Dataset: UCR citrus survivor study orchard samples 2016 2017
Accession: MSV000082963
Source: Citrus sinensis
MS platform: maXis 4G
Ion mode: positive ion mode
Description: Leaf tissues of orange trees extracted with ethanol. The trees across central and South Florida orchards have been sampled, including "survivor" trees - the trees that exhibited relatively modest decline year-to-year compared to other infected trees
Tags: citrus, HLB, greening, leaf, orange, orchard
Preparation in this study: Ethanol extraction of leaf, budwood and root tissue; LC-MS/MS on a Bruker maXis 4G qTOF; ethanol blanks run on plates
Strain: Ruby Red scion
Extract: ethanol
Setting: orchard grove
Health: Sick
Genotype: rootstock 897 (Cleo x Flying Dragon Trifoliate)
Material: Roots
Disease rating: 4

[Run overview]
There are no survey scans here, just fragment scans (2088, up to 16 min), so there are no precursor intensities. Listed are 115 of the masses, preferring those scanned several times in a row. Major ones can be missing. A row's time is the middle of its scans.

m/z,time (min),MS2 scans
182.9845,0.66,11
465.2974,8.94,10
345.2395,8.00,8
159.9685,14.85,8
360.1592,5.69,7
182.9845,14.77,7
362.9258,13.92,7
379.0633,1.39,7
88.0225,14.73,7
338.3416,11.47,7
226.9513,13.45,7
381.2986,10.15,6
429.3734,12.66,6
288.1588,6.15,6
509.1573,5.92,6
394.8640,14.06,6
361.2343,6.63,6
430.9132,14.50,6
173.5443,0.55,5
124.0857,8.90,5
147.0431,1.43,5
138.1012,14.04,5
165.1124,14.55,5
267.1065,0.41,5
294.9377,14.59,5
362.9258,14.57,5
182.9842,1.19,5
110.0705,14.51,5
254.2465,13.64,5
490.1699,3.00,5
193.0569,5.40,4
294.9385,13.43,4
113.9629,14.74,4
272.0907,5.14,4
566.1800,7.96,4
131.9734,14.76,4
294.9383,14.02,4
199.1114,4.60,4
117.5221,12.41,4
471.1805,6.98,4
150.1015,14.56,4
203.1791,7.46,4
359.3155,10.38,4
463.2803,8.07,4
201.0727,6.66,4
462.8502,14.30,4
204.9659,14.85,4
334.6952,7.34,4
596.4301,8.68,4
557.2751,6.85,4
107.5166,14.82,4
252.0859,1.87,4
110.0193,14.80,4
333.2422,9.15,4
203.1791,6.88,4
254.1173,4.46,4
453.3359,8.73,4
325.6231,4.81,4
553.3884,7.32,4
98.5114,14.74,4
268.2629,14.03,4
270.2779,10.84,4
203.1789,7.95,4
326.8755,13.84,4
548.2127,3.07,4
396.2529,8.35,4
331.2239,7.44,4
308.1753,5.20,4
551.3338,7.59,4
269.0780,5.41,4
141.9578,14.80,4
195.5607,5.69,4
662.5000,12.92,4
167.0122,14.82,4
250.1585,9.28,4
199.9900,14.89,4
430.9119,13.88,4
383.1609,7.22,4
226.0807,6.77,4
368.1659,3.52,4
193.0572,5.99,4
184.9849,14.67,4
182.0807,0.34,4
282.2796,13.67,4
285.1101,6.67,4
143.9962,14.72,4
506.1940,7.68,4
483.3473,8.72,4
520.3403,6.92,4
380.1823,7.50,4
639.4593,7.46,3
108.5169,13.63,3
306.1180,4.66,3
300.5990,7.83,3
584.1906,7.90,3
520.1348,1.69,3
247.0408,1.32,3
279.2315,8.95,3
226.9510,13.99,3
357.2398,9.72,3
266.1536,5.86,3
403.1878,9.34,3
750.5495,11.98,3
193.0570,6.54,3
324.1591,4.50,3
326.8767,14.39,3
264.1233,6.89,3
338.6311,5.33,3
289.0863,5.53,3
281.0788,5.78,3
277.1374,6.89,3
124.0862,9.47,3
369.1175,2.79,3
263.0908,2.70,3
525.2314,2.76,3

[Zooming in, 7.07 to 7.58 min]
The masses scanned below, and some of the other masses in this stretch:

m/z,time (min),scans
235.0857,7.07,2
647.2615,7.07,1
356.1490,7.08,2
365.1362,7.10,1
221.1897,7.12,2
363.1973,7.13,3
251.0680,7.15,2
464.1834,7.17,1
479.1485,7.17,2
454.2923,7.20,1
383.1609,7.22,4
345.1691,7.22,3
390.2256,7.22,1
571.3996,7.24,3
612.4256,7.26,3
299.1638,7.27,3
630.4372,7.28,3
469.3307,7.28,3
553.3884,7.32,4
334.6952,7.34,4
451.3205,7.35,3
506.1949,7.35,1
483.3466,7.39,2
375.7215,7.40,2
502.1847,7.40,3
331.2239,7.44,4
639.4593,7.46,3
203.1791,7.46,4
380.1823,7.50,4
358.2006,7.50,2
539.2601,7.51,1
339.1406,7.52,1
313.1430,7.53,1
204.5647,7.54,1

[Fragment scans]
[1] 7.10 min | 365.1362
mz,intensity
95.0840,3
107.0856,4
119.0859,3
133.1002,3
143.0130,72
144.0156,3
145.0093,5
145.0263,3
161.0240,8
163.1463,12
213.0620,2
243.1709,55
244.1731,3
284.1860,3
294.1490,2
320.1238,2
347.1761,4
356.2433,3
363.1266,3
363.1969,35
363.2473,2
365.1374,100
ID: The ion is C20H22NaO5+. Another ion of the same compound would help confirm this.

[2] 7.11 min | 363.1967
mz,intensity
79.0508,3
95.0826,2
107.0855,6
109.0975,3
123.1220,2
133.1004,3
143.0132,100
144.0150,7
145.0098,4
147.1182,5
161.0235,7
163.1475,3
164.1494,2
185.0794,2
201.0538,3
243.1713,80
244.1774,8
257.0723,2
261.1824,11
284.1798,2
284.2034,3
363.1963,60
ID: Ion formula probably C19H32NaO3S+. Estimated probability 0.53.
Peaks:
- 107.0855 = C8H11+
- 243.1713 = C15H24NaO+
- 363.1963 = C19H32NaO3S+ precursor

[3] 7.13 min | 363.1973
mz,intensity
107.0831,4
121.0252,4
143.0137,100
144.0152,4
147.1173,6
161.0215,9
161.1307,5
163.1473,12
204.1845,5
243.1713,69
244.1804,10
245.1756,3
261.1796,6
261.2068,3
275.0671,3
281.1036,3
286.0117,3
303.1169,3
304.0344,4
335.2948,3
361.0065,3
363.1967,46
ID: Ion formula probably C19H32NaO3S+. Estimated probability 0.53.
Peaks:
- 121.0252 = C5H6NaO2+
- 147.1173 = C11H15+
- 161.0215 = C7H6NaO3+
- 163.1473 = C12H19+
- 243.1713 = C15H24NaO+
- 363.1967 = C19H32NaO3S+ precursor

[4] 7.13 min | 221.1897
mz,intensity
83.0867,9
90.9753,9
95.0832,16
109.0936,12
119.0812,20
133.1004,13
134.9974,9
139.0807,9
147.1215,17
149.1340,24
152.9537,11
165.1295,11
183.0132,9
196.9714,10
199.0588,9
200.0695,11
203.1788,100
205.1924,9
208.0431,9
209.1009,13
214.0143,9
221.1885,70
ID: The ion is C15H25O+.

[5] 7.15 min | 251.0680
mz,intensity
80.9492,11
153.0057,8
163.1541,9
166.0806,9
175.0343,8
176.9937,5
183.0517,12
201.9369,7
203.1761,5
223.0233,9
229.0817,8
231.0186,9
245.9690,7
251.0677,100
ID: The ion is C14H12NaO3+. Another ion of the same compound would help confirm this.

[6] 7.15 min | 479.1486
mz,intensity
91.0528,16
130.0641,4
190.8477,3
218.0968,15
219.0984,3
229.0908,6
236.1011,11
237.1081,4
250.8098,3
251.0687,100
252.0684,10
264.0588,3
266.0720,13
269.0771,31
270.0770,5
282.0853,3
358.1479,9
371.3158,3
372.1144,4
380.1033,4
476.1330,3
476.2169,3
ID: The ion is C28H24NaO6+. A better scan would help confirm this. Estimated probability 0.93.
Peaks:
- 269.0771 = C14H14NaO4+

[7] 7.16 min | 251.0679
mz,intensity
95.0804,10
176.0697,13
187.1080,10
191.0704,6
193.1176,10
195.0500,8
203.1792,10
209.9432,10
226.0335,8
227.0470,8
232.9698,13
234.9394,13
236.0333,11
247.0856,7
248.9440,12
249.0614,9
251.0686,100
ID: The ion is C14H12NaO3+. Another ion of the same compound would help confirm this.

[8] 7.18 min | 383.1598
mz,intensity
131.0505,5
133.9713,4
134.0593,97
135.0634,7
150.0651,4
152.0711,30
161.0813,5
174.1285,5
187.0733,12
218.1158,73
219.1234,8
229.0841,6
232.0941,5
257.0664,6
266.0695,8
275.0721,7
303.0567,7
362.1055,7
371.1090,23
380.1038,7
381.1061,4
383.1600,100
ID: Likely formula C21H22N2O5 ([M+H]+, ion C21H23N2O5+). Estimated probability 0.89.
Peaks:
- 134.0593 = C8H8NO+
- 152.0711 = C8H10NO2+
- 161.0813 = C7H13O4+
- 174.1285 = C12H16N+
- 218.1158 = C13H16NO2+
- 229.0841 = C14H13O3+
- 275.0721 = C18H11O3+
- 383.1600 = C21H23N2O5+ precursor

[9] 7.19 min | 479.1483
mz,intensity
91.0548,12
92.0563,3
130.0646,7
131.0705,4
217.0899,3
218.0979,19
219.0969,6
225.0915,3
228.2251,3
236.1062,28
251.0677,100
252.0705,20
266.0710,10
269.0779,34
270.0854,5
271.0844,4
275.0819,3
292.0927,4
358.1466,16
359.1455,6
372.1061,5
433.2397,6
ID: Ion formula probably C28H24NaO6+. A better scan would help confirm this. Estimated probability 0.86.
Peaks:
- 91.0548 = C7H7+
- 269.0779 = C14H14NaO4+
- 359.1455 = C27H19O+

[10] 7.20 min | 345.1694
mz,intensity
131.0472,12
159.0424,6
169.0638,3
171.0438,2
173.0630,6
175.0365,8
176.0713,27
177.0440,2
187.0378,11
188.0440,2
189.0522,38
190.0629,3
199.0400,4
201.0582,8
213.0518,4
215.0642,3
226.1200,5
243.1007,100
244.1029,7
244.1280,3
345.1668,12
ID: Likely formula C20H24O5 ([M+H]+, ion C20H25O5+). A better scan would help confirm this. Estimated probability 0.71.
Peaks:
- 159.0424 = C10H7O2+
- 187.0378 = C11H7O3+
- 243.1007 = C15H15O3+
- 345.1668 = C20H25O5+ precursor

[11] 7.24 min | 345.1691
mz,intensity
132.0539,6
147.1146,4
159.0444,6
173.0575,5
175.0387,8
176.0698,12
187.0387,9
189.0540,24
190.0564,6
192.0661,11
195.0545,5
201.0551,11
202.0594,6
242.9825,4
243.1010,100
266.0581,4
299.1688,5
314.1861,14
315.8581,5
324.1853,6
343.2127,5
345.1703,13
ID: Likely formula C20H24O5 ([M+H]+, ion C20H25O5+). Estimated probability 0.82.
Structure candidates, most likely first:
- COc1ccc2ccc(=O)oc2c1CC(OC(=O)CC(C)C)C(C)(C)O as [M+H-H2O]+: 10%
- C=C(C)C(COC(=O)CC(C)C)c1c(OC)ccc2ccc(=O)oc12 as [M+H]+: 6%
- none of these: 84%
Peaks:
- 159.0444 = C10H7O2+
- 175.0387 = C10H7O3+
- 187.0387 = C11H7O3+
- 189.0540 = C11H9O3+
- 201.0551 = C12H9O3+
- 243.1010 = C15H15O3+
- 345.1703 = C20H25O5+ precursor

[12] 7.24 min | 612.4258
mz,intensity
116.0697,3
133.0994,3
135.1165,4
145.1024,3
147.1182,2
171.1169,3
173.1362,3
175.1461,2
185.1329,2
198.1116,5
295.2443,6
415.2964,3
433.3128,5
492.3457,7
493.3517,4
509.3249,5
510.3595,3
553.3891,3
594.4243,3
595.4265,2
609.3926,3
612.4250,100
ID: Ion formula probably C37H58NO6+. A better scan would help confirm this. Estimated probability 0.78.
Peaks:
- 116.0697 = C5H10NO2+
- 135.1165 = C10H15+
- 145.1024 = C11H13+
- 171.1169 = C13H15+
- 185.1329 = C14H17+
- 198.1116 = C10H16NO3+
- 433.3128 = C30H41O2+
- 492.3457 = C32H46NO3+
- 493.3517 = C29H49O6+
- 509.3249 = C32H45O5+
- 510.3595 = C32H48NO4+
- 553.3891 = C35H53O5+ (loss of C2H5NO)
- 612.4250 = C37H58NO6+ precursor

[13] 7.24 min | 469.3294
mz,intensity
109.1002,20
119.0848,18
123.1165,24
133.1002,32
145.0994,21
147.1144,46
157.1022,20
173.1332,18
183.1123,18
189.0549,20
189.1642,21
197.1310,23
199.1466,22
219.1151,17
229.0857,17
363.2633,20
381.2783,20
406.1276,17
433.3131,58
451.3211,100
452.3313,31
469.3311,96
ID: Ion formula probably C30H45O4+. Estimated probability 0.82.
Peaks:
- 109.1002 = C8H13+
- 119.0848 = C9H11+
- 123.1165 = C9H15+
- 133.1002 = C10H13+
- 157.1022 = C12H13+
- 173.1332 = C13H17+
- 189.0549 = C11H9O3+
- 189.1642 = C14H21+
- 197.1310 = C15H17+
- 199.1466 = C15H19+
- 219.1151 = C17H15+
- 229.0857 = C14H13O3+
- 381.2783 = C26H37O2+ (loss of C4H8O2)
- 433.3131 = C30H41O2+ (loss of 2 H2O)
- 451.3211 = C30H43O3+ (loss of H2O)
- 469.3311 = C30H45O4+ precursor

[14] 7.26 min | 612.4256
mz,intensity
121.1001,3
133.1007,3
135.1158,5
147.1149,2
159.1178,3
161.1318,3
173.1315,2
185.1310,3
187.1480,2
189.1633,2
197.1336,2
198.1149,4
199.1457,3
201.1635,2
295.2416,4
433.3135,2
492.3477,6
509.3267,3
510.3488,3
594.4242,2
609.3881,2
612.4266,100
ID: Ion formula probably C37H58NO6+. A better scan would help confirm this. Estimated probability 0.79.
Peaks:
- 121.1001 = C9H13+
- 133.1007 = C10H13+
- 135.1158 = C10H15+
- 159.1178 = C12H15+
- 161.1318 = C12H17+
- 173.1315 = C13H17+
- 185.1310 = C14H17+
- 187.1480 = C14H19+
- 189.1633 = C14H21+
- 197.1336 = C15H17+
- 201.1635 = C15H21+
- 295.2416 = C22H31+
- 492.3477 = C32H46NO3+
- 509.3267 = C32H45O5+
- 612.4266 = C37H58NO6+ precursor

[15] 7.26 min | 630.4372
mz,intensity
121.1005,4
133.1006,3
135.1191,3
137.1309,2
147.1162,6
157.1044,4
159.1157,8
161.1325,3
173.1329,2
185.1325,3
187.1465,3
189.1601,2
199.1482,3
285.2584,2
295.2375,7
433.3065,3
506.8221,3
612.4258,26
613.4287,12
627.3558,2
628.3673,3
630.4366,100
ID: Mass differences fit H2O to 612.4258. Formula candidates: C32H65NNaO7S+, score 0.68; C35H61NNaO7+, score 0.17. If right, neutral C32H65NO7S, [M+Na]+. If C32H65NNaO7S+: fragments: 612.4258 C32H63NNaO6S+, 199.1482 C15H19+, 185.1325 C14H17+, 173.1329 C13H17+, 161.1325 C12H17+, 159.1157 C12H15+, 157.1044 C9H17S+, 147.1162 C11H15+, 133.1006 C10H13+, 121.1005 C9H13+.

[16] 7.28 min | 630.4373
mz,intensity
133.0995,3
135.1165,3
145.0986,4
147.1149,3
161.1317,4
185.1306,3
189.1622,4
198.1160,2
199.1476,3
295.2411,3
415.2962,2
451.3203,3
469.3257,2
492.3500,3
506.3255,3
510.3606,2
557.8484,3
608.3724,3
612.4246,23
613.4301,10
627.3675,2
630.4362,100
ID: Mass differences fit H2O to 612.4246. Fragments with one fitting formula: 135.1165 C10H15+. Formula candidates: C35H61NNaO7+, score 0.16.

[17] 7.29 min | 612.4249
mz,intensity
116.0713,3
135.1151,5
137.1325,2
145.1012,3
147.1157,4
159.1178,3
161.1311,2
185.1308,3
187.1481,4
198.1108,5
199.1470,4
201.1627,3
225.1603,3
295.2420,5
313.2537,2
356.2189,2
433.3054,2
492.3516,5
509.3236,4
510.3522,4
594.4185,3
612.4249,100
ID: Ion formula probably C37H58NO6+. A better scan would help confirm this. Estimated probability 0.79.
Peaks:
- 116.0713 = C5H10NO2+
- 137.1325 = C10H17+
- 145.1012 = C11H13+
- 147.1157 = C11H15+
- 159.1178 = C12H15+
- 161.1311 = C12H17+
- 185.1308 = C14H17+
- 187.1481 = C14H19+
- 198.1108 = C10H16NO3+
- 199.1470 = C15H19+
- 201.1627 = C15H21+
- 295.2420 = C22H31+
- 313.2537 = C22H33O+
- 509.3236 = C32H45O5+
- 594.4185 = C37H56NO5+ (loss of H2O)
- 612.4249 = C37H58NO6+ precursor

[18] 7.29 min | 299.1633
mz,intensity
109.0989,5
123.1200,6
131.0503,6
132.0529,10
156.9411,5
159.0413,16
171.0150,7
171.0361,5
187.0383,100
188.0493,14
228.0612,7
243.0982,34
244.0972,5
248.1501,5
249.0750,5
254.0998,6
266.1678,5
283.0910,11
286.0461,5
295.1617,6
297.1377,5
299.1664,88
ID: Likely formula C19H22O3 ([M+H]+, ion C19H23O3+). A better scan would help confirm this. Estimated probability 0.77.
Structure candidates for C19H22O3 [M+H]+, most likely first:
- 7-hydroxy-6,8-bis(3-methylbut-2-enyl)chromen-2-one, CC(C)=CCc1cc2ccc(=O)oc2c(CC=C(C)C)c1O: 15%
- Balsamiferone, CC(C)=CCc1cc2cc(CC=C(C)C)c(=O)oc2cc1O: 5%
- none of these: 80%
Peaks:
- 131.0503 = C9H7O+
- 187.0383 = C11H7O3+
- 299.1664 = C19H23O3+ precursor

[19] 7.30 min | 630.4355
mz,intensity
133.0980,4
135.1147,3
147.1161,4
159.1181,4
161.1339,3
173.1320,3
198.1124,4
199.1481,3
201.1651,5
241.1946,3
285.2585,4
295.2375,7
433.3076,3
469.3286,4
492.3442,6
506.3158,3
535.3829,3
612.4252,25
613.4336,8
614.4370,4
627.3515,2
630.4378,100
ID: Ion formula probably C37H60NO7+. Another ion of the same compound would help confirm this. Estimated probability 0.54.
Peaks:
- 147.1161 = C11H15+
- 173.1320 = C13H17+
- 198.1124 = C10H16NO3+
- 199.1481 = C15H19+
- 201.1651 = C15H21+
- 241.1946 = C18H25+
- 285.2585 = C21H33+
- 469.3286 = C30H45O4+
- 612.4252 = C37H58NO6+ (loss of H2O)
- 630.4378 = C37H60NO7+ precursor

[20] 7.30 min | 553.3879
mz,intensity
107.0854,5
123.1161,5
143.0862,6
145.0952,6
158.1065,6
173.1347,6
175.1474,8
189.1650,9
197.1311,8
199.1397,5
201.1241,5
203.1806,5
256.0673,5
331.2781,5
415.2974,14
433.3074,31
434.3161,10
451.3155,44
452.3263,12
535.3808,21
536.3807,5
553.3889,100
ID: Ion formula probably C35H53O5+. Estimated probability 0.82.
Peaks:
- 107.0854 = C8H11+
- 123.1161 = C9H15+
- 143.0862 = C11H11+
- 175.1474 = C13H19+
- 189.1650 = C14H21+
- 197.1311 = C15H17+
- 203.1806 = C15H23+
- 433.3074 = C30H41O2+
- 535.3808 = C35H51O4+ (loss of H2O)
- 553.3889 = C35H53O5+ precursor

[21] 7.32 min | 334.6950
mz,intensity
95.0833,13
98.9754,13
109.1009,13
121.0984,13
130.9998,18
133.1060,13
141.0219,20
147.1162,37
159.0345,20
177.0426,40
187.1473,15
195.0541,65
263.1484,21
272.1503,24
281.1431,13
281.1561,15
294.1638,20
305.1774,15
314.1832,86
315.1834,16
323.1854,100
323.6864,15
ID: Fragments with one fitting formula: 109.1009 C8H13+.

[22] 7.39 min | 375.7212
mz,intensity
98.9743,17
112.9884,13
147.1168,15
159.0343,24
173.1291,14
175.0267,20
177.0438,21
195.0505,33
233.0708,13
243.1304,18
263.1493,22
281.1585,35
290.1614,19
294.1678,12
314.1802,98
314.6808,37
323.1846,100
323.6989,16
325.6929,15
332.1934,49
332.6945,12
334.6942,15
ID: Fragments with one fitting formula: 147.1168 C11H15+.

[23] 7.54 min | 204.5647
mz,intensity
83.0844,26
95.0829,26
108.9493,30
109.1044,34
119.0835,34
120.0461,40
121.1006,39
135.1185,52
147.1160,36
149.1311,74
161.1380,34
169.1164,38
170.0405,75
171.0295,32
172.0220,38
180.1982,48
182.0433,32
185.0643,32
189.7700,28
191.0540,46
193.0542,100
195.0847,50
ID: No confident match or formula.

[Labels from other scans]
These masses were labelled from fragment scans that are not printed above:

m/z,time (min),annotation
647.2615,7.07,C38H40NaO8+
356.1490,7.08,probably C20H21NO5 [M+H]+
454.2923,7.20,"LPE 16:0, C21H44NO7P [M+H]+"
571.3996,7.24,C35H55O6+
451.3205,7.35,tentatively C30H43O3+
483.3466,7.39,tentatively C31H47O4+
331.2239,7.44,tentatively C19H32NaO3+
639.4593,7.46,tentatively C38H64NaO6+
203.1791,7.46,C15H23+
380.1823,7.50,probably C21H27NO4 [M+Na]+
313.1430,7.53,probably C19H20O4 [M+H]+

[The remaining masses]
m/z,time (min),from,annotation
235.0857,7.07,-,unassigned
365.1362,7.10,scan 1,probably C20H22NaO5+
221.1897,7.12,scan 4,probably C15H25O+
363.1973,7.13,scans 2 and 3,tentatively C19H32NaO3S+
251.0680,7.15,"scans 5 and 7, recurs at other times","probably C14H12NaO3+ (perhaps background, or a peak's tail)"
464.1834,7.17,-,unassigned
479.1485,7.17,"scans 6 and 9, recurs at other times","probably C28H24NaO6+ (perhaps background, or a peak's tail)"
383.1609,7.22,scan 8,probably C21H22N2O5 [M+H]+
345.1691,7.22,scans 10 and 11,probably C20H24O5 [M+H]+
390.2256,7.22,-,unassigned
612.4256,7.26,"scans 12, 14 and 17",tentatively C37H58NO6+
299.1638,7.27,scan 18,probably C19H22O3 [M+H]+
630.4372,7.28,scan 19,tentatively C37H60NO7+
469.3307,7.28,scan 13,tentatively C30H45O4+
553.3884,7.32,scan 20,tentatively C35H53O5+
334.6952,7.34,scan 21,unassigned
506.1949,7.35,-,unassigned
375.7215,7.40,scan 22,unassigned
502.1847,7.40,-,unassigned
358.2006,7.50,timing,probably [M+H]+ of the molecule that gives 380.1823 (C21H27NO4)
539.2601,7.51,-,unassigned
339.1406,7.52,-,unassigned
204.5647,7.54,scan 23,unassigned

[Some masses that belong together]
- At 7.50 min, 2 masses probably come from one molecule, C21H27NO4: 380.1823 [M+Na]+ and 358.2006 [M+H]+.